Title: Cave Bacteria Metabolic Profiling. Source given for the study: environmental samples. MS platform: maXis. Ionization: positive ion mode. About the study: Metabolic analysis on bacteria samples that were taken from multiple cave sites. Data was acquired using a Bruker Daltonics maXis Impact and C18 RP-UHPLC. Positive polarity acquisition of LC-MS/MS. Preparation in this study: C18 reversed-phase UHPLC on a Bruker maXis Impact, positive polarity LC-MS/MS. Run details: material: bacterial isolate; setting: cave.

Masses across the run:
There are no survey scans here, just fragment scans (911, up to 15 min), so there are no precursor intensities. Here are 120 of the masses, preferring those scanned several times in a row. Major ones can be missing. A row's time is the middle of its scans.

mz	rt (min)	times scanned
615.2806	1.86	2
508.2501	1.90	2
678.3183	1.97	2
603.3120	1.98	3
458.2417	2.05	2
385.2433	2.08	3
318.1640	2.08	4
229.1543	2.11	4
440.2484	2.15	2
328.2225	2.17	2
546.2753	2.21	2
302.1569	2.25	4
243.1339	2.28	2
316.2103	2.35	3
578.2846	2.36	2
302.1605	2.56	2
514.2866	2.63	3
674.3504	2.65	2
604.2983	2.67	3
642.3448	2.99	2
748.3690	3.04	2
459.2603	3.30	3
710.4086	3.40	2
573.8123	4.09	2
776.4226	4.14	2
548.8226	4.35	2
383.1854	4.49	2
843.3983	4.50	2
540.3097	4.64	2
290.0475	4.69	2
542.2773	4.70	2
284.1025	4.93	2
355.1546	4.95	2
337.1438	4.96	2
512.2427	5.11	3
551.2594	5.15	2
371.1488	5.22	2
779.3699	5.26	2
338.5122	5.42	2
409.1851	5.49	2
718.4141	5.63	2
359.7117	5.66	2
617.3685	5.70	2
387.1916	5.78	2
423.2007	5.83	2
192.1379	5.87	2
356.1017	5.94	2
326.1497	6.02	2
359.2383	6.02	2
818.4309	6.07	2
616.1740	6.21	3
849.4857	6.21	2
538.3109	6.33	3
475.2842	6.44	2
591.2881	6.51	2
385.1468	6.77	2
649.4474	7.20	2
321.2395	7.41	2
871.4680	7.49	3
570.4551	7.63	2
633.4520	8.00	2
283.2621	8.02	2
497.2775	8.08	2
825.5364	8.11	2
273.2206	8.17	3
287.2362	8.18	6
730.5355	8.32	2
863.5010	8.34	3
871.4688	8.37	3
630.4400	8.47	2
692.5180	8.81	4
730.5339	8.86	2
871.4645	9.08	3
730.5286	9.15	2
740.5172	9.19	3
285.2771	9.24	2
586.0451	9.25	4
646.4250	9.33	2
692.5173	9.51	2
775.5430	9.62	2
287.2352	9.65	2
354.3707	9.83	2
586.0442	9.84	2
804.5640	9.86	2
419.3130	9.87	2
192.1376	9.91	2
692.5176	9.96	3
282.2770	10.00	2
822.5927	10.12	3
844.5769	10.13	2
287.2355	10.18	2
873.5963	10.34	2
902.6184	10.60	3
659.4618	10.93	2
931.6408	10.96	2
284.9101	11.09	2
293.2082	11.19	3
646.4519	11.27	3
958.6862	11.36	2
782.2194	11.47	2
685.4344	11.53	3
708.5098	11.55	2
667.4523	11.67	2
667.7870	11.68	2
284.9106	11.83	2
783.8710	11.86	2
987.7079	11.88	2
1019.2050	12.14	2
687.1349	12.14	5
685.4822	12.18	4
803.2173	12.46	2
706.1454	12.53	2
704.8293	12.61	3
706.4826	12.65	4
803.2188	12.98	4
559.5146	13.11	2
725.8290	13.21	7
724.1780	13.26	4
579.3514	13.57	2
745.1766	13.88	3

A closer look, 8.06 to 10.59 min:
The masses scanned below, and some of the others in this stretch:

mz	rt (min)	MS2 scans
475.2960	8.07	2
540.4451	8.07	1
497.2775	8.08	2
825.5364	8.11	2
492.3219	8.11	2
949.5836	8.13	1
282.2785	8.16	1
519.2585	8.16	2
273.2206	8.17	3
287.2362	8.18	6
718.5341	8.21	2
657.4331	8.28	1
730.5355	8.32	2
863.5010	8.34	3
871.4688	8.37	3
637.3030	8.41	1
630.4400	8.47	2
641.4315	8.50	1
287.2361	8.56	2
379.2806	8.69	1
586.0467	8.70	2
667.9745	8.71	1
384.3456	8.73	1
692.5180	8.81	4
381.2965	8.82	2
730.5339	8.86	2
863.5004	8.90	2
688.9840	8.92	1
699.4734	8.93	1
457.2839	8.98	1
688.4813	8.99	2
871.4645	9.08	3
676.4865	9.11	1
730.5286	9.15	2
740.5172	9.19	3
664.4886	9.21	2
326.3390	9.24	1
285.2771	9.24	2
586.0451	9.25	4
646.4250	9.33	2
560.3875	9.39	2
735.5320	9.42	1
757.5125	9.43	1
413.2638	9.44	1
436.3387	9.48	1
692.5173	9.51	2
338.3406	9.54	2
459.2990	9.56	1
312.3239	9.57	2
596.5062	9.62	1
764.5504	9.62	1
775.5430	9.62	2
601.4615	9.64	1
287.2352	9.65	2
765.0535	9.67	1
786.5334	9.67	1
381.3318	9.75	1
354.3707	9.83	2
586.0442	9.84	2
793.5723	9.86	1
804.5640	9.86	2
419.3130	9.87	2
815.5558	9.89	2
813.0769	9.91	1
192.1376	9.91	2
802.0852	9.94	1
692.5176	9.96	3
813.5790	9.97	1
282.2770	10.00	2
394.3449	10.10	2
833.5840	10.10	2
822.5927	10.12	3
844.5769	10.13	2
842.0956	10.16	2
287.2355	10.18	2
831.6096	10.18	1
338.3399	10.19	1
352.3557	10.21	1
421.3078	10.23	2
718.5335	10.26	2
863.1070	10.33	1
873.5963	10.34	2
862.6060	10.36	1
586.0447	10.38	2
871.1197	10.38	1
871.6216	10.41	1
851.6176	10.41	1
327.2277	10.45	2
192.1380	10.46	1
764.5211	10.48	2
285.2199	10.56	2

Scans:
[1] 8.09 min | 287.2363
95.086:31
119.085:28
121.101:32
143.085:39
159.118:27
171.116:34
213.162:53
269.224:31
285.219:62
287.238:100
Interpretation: Composition C20H31O+; not identified further. Estimated probability 1.00.
Peak assignments:
  95.086 = C7H11+
  119.085 = C9H11+
  121.101 = C9H13+
  143.085 = C11H11+
  159.118 = C12H15+
  171.116 = C13H15+
  213.162 = C16H21+ loss of C4H10O
  269.224 = C20H29+ loss of H2O
  287.238 = C20H31O+ (precursor)

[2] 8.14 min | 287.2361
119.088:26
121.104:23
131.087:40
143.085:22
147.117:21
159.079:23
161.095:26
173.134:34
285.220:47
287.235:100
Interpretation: Composition C20H31O+; not identified further. Estimated probability 1.00.
Peak assignments:
  131.087 = C10H11+
  143.085 = C11H11+
  147.117 = C11H15+
  159.079 = C11H11O+
  161.095 = C11H13O+
  173.134 = C13H17+
  287.235 = C20H31O+ (precursor)

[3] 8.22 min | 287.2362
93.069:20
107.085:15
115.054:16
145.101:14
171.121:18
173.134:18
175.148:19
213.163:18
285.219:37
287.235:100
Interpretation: Tentative composition C20H31O+. Estimated probability 0.88.
Peak assignments:
  93.069 = C7H9+
  107.085 = C8H11+
  115.054 = C9H7+
  145.101 = C11H13+
  173.134 = C13H17+
  175.148 = C13H19+
  213.163 = C16H21+ loss of C4H10O
  287.235 = C20H31O+ (precursor)

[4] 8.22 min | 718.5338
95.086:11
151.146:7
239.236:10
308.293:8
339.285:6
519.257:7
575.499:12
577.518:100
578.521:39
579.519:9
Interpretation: Fragments are those of a phosphatidylethanolamine. Mass fits PE 34:1, C39H76NO8P, as [M+H]+.
Peak assignments:
  95.086 = C7H11+
  239.236 = C16H31O+
  308.293 = C20H38NO+
  577.518 = C37H69O4+

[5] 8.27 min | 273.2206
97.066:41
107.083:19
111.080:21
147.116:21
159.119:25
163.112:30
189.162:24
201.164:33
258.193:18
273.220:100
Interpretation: Tentative composition C19H29O+. Estimated probability 0.87.
Peak assignments:
  97.066 = C6H9O+
  111.080 = C7H11O+
  147.116 = C11H15+
  159.119 = C12H15+
  163.112 = C11H15O+
  189.162 = C14H21+ loss of C5H8O
  201.164 = C15H21+ loss of C4H8O
  273.220 = C19H29O+ (precursor)

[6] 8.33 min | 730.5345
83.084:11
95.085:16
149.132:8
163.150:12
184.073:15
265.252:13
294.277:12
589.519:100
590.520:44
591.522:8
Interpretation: Composition C40H77NO8P+; not identified further. Estimated probability 0.97. Class: Glycerophospholipids.
Peak assignments:
  83.084 = C6H11+
  95.085 = C7H11+
  149.132 = C11H17+
  163.150 = C12H19+
  184.073 = C5H15NO4P+
  265.252 = C18H33O+
  294.277 = C19H36NO+
  589.519 = C38H69O4+

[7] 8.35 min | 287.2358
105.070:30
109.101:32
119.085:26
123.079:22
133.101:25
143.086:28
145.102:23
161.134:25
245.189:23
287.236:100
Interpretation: Composition C20H31O+; not identified further. Estimated probability 1.00.
Peak assignments:
  105.070 = C8H9+
  109.101 = C8H13+
  119.085 = C9H11+
  123.079 = C8H11O+
  133.101 = C10H13+
  143.086 = C11H11+
  145.102 = C11H13+
  161.134 = C12H17+
  245.189 = C17H25O+ loss of C3H6
  287.236 = C20H31O+ (precursor)

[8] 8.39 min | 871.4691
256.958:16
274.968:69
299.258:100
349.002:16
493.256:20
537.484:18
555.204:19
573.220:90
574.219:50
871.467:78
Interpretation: No formula scored well. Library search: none.

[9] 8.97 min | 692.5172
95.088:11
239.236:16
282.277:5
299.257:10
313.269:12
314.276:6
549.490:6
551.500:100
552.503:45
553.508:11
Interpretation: Composition C37H75NO8P+; not identified further. Estimated probability 1.00. Class: Glycerophospholipids.
Peak assignments:
  239.236 = C16H31O+
  282.277 = C18H36NO+
  299.257 = C18H35O3+
  549.490 = C35H65O4+
  551.500 = C35H67O4+

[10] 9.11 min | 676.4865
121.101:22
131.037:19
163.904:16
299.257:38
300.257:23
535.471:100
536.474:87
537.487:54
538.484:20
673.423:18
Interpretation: Likely the lipid PE 31:1 (C36H70NO8P, [M+H]+). Estimated probability 0.75.
Peak assignments:
  121.101 = C9H13+
  299.257 = C18H35O3+
  535.471 = C34H63O4+
  537.487 = C34H65O4+
  538.484 = C33H64NO4+

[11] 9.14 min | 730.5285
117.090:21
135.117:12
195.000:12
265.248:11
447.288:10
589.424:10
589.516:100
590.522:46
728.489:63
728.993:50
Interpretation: Tentative composition C40H77NO8P+.
Peak assignments:
  117.090 = C6H13O2+
  135.117 = C10H15+
  447.288 = C23H44O6P+
  589.424 = C32H62O7P+
  589.516 = C38H69O4+

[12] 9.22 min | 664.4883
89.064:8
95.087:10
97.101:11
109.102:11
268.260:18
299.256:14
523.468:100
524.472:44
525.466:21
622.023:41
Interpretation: Lipid: PE 30:0 (C35H70NO8P, [M+H]+).
Peak assignments:
  95.087 = C7H11+
  97.101 = C7H13+
  109.102 = C8H13+
  299.256 = C18H35O3+

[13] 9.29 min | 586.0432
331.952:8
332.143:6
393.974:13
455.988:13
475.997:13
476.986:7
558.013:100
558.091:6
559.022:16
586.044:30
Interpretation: Precursor loses C2H4 to 558.013. No formula scored well. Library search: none.

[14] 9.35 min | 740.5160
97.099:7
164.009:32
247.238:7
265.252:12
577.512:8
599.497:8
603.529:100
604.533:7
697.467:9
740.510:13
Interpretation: Tentative composition C41H75NO8P+. This scan alone may not settle the call. Estimated probability 0.55.
Peak assignments:
  265.252 = C18H33O+

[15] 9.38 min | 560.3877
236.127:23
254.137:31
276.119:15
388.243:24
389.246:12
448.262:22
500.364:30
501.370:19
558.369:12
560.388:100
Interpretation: Tentative composition C31H55NNaO6+. This scan alone may not settle the call. Estimated probability 0.71.
Peak assignments:
  276.119 = C13H19NNaO4+
  388.243 = C21H35NNaO4+
  448.262 = C23H39NNaO6+
  560.388 = C31H55NNaO6+ (precursor)

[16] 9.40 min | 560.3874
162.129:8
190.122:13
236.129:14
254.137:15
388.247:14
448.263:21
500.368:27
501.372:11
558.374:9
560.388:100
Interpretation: C31H55NNaO6+; most likely C31H55NO6 as [M+Na]+. No structure assigned. This scan alone may not settle the call. Estimated probability 0.71.
Peak assignments:
  162.129 = C11H16N+
  236.129 = C13H18NO3+
  388.247 = C21H35NNaO4+
  448.263 = C23H39NNaO6+
  500.368 = C29H51NNaO4+ loss of C2H4O2
  560.388 = C31H55NNaO6+ (precursor)

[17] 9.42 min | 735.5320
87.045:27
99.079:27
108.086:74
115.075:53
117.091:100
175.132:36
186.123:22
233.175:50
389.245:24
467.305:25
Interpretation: By mass alone: 87.045 C4H7O2+. No formula scored well. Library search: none.

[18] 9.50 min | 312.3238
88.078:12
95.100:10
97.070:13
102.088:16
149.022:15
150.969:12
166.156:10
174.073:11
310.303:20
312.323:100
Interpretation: Tentative composition C20H42NO+. This scan alone may not settle the call.

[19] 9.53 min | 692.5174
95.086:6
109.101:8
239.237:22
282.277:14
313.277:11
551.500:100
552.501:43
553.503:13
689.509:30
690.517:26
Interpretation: A weak lead: PE 32:0, C37H74NO8P, [M+H]+. Estimated probability 0.53.
Peak assignments:
  95.086 = C7H11+
  109.101 = C8H13+
  239.237 = C16H31O+
  282.277 = C18H36NO+

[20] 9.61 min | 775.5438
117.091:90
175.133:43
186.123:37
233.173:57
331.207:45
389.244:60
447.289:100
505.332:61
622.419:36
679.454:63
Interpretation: Tentative composition C42H80O10P+.
Peak assignments:
  117.091 = C6H13O2+
  175.133 = C9H19O3+
  233.173 = C12H25O4+
  447.289 = C23H44O6P+
  679.454 = C35H68O10P+ loss of C7H12

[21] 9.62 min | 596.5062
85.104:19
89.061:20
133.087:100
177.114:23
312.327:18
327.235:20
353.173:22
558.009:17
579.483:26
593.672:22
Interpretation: Tentative composition C32H70NO8+.

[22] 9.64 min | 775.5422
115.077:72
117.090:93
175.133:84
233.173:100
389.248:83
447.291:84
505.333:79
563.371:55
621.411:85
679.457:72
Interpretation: Tentative composition C42H80O10P+.
Peak assignments:
  115.077 = C6H11O2+
  117.090 = C6H13O2+
  175.133 = C9H19O3+
  233.173 = C12H25O4+
  563.371 = C29H56O8P+
  621.411 = C32H62O9P+
  679.457 = C35H68O10P+ loss of C7H12

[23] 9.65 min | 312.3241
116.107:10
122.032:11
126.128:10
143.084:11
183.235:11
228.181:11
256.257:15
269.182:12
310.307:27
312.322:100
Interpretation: Tentative composition C20H42NO+. This scan alone may not settle the call.

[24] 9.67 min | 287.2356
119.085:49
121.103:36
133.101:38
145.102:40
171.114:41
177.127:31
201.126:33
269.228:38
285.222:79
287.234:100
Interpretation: Composition C20H31O+; not identified further. Estimated probability 0.96.
Peak assignments:
  119.085 = C9H11+
  121.103 = C9H13+
  133.101 = C10H13+
  145.102 = C11H13+
  177.127 = C12H17O+
  201.126 = C14H17O+ loss of C6H14
  269.228 = C20H29+ loss of H2O
  287.234 = C20H31O+ (precursor)

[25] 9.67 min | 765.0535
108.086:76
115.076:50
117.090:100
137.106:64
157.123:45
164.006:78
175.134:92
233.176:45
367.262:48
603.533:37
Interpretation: No formula scored well. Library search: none.

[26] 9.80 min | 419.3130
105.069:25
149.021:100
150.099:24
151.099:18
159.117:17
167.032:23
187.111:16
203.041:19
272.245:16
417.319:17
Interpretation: Tentative composition C26H43O4+. This scan alone may not settle the call. Much of the strong signal is not assigned to this ion.

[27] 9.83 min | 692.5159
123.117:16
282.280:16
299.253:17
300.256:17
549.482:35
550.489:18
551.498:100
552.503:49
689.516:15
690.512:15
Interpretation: Likely the lipid PE 32:0 (C37H74NO8P, [M+H]+). Estimated probability 0.75.
Peak assignments:
  123.117 = C9H15+
  282.280 = C18H36NO+
  300.256 = C17H34NO3+

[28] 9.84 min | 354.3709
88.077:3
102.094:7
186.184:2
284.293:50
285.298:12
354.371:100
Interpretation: C23H48NO+; most likely C23H47NO as [M+H]+. No structure assigned. Estimated probability 0.93. Class: Fatty Acyls.
Peak assignments:
  88.077 = C4H10NO+
  186.184 = C11H24NO+
  284.293 = C18H38NO+ loss of C5H10
  354.371 = C23H48NO+ (precursor)
Ranked candidates for C23H47NO [M+H]+:
  amylamine-C18:0, CCCCCCCCCCCCCCCCCC(=O)NCCCCC 0.23
  N-(3-methylbutyl)octadecanamide, CCCCCCCCCCCCCCCCCC(=O)NCCC(C)C 0.13
  CCCCCCCCCCCCCCCCCC(=O)NCC(C)CC (in silico) 0.09
  not listed 0.55

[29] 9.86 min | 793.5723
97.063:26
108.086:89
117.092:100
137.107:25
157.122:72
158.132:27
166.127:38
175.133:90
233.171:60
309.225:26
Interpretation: No formula scored well. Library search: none.

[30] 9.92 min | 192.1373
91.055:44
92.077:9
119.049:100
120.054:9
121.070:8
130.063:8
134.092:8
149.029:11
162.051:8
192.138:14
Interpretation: Composition C12H18NO+; not identified further. This scan alone may not settle the call. Estimated probability 0.98.
Peak assignments:
  91.055 = C7H7+
  119.049 = C8H7O+ loss of C4H11N
  192.138 = C12H18NO+ (precursor)

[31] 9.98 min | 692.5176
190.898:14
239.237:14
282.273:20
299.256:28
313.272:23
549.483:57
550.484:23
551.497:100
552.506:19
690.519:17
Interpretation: Likely the lipid PE 32:0 (C37H74NO8P, [M+H]+). Estimated probability 0.75.
Peak assignments:
  239.237 = C16H31O+
  299.256 = C18H35O3+
  313.272 = C19H37O3+

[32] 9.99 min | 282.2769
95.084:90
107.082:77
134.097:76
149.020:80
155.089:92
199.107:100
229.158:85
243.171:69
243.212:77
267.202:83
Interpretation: Tentative composition C18H36NO+. May be an in-source fragment. Much of the strong signal is not assigned to this ion.

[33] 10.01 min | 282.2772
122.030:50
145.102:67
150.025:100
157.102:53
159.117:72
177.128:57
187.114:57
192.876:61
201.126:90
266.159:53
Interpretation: Tentative composition C18H36NO+. May be an in-source fragment. Much of the strong signal is not assigned to this ion.

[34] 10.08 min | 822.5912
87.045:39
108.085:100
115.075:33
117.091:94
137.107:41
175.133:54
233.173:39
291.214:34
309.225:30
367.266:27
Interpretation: By mass alone: 87.045 C4H7O2+. No formula scored well. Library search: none.

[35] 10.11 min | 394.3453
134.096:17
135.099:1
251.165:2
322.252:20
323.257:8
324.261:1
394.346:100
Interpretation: [M+H]+ of C28H43N; best candidate, uncertain: DODPA, CC(C)(C)CC(C)(C)c1ccc(Nc2ccc(C(C)(C)CC(C)(C)C)cc2)cc1. Estimated probability 0.70. Class: Benzene and substituted derivatives.
Peak assignments:
  134.096 = C9H12N+
  322.252 = C23H32N+ loss of C5H12
  394.346 = C28H44N+ (precursor)
Ranked candidates for C28H43N [M+H]+:
  DODPA, CC(C)(C)CC(C)(C)c1ccc(Nc2ccc(C(C)(C)CC(C)(C)C)cc2)cc1 0.70
  CCCCCC(C)(C)c1ccc(Nc2ccc(C(C)(C)CCCCC)cc2)cc1 0.12
  CCC(C)(C)C(C)(C)c1ccc(Nc2ccc(C(C)(C)C(C)(C)CC)cc2)cc1 0.04
  not listed 0.14

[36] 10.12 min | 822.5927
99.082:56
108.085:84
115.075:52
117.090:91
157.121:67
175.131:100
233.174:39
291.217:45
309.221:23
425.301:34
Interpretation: No formula scored well. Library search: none.

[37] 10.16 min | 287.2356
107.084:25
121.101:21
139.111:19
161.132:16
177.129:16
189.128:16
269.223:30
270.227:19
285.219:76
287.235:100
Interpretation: Composition C20H31O+; not identified further. Estimated probability 0.95.
Peak assignments:
  107.084 = C8H11+
  121.101 = C9H13+
  139.111 = C9H15O+
  161.132 = C12H17+
  177.129 = C12H17O+
  189.128 = C13H17O+ loss of C7H14
  287.235 = C20H31O+ (precursor)

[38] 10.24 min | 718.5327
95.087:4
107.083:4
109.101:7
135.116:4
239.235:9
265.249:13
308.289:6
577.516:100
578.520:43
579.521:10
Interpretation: Composition C39H77NO8P+; not identified further. Estimated probability 1.00. Class: Glycerophospholipids.
Peak assignments:
  95.087 = C7H11+
  109.101 = C8H13+
  135.116 = C10H15+
  239.235 = C16H31O+
  577.516 = C37H69O4+

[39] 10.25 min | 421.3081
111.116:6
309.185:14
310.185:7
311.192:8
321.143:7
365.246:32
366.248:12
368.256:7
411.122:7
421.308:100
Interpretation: Precursor loses C4H8 to 365.246. By mass alone: 111.116 C8H15+. No formula scored well. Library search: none.

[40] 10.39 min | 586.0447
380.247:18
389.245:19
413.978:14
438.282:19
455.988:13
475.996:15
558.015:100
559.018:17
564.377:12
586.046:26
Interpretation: Precursor loses C2H4 to 558.015. No formula scored well. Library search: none.

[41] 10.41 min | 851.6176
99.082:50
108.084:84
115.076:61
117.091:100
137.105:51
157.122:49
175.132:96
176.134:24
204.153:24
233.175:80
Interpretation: By mass alone: 99.082 C6H11O+. No formula scored well. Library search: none.

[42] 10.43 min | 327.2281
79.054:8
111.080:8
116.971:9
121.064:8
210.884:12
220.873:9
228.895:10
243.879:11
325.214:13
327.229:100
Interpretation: Tentative composition C20H32NaO2+. Another ion of the same compound would help confirm this.

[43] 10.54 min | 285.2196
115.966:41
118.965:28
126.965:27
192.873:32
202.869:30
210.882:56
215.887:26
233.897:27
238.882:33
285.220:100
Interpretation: No formula scored well. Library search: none.

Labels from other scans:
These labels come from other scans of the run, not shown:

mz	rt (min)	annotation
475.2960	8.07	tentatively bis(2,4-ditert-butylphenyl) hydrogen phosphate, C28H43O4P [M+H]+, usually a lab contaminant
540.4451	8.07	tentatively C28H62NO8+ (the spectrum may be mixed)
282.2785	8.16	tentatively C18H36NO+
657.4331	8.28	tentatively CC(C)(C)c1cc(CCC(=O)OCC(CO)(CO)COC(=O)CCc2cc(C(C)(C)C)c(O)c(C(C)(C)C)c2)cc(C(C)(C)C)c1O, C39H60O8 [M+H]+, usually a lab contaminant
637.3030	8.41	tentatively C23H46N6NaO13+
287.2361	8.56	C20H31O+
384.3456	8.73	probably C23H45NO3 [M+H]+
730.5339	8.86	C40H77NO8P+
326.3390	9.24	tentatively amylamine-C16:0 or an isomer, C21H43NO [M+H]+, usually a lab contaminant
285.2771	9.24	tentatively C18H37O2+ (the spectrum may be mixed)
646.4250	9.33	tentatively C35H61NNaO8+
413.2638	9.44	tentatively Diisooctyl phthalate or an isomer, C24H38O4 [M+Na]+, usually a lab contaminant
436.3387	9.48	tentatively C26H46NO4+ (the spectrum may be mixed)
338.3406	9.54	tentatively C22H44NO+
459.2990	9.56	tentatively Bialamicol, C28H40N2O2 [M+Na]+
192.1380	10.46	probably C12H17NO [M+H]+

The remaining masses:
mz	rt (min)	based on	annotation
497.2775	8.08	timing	probably [M+Na]+ of the molecule that gives 475.2960 (C28H43O4P), usually a lab contaminant
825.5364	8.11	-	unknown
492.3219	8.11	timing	probably [M+NH4]+ of the molecule that gives 475.2960 (C28H43O4P), usually a lab contaminant
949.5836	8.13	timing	probably [2M+H]+ of the molecule that gives 475.2960 (C28H43O4P), usually a lab contaminant
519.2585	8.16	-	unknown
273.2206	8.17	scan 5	tentatively C19H29O+
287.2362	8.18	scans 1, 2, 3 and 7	C20H31O+
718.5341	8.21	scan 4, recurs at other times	PE 34:1, C39H76NO8P [M+H]+ (perhaps background, or a peak's tail)
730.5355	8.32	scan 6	C40H77NO8P+
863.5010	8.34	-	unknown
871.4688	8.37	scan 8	unknown
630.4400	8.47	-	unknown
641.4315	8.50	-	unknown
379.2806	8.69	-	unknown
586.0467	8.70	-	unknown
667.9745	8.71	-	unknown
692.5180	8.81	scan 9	C37H75NO8P+
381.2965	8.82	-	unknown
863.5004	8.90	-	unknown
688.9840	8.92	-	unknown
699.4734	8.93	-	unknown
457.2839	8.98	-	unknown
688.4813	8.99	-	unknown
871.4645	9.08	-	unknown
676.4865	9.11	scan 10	likely PE 31:1, C36H70NO8P [M+H]+
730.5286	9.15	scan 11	tentatively C40H77NO8P+
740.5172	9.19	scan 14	tentatively C41H75NO8P+
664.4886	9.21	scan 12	PE 30:0, C35H70NO8P [M+H]+
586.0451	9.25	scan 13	unknown
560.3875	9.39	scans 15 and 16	probably C31H55NO6 [M+Na]+
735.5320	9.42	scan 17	unknown
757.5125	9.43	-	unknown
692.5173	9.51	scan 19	tentatively PE 32:0, C37H74NO8P [M+H]+
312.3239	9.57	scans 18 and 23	tentatively C20H42NO+
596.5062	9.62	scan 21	tentatively C32H70NO8+
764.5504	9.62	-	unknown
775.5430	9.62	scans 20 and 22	tentatively C42H80O10P+
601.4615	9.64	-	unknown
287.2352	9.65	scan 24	C20H31O+
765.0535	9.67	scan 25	unknown
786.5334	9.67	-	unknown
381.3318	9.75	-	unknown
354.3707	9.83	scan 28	probably C23H47NO [M+H]+
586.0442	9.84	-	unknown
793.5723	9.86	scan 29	unknown
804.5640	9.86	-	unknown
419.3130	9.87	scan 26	tentatively C26H43O4+ (the spectrum may be mixed)
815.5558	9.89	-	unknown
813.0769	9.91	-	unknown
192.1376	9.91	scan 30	probably C12H18NO+
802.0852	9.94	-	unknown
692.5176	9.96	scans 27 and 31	likely PE 32:0, C37H74NO8P [M+H]+
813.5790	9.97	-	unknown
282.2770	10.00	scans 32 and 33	tentatively C18H36NO+ (the spectrum may be mixed)
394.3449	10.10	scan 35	tentatively DODPA, C28H43N [M+H]+, usually a lab contaminant
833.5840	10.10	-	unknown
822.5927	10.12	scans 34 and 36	unknown
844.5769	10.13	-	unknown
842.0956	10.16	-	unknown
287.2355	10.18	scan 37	C20H31O+
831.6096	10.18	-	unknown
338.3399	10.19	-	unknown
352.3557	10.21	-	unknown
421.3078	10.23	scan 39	unknown
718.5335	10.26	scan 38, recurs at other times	C39H77NO8P+ (perhaps background, or a peak's tail)
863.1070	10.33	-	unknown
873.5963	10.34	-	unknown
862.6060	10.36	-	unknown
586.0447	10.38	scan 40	unknown
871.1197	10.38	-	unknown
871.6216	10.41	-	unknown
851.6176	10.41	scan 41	unknown
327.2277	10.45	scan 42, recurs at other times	tentatively C20H32NaO2+ (perhaps background, or a peak's tail)
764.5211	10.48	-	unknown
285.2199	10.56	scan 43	unknown

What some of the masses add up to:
- At 8.07 min, 4 masses probably come from one molecule, tentatively bis(2,4-ditert-butylphenyl) hydrogen phosphate (C28H43O4P), usually a lab contaminant: 475.2960 [M+H]+, 497.2775 [M+Na]+, 492.3219 [M+NH4]+ and 949.5836 [2M+H]+.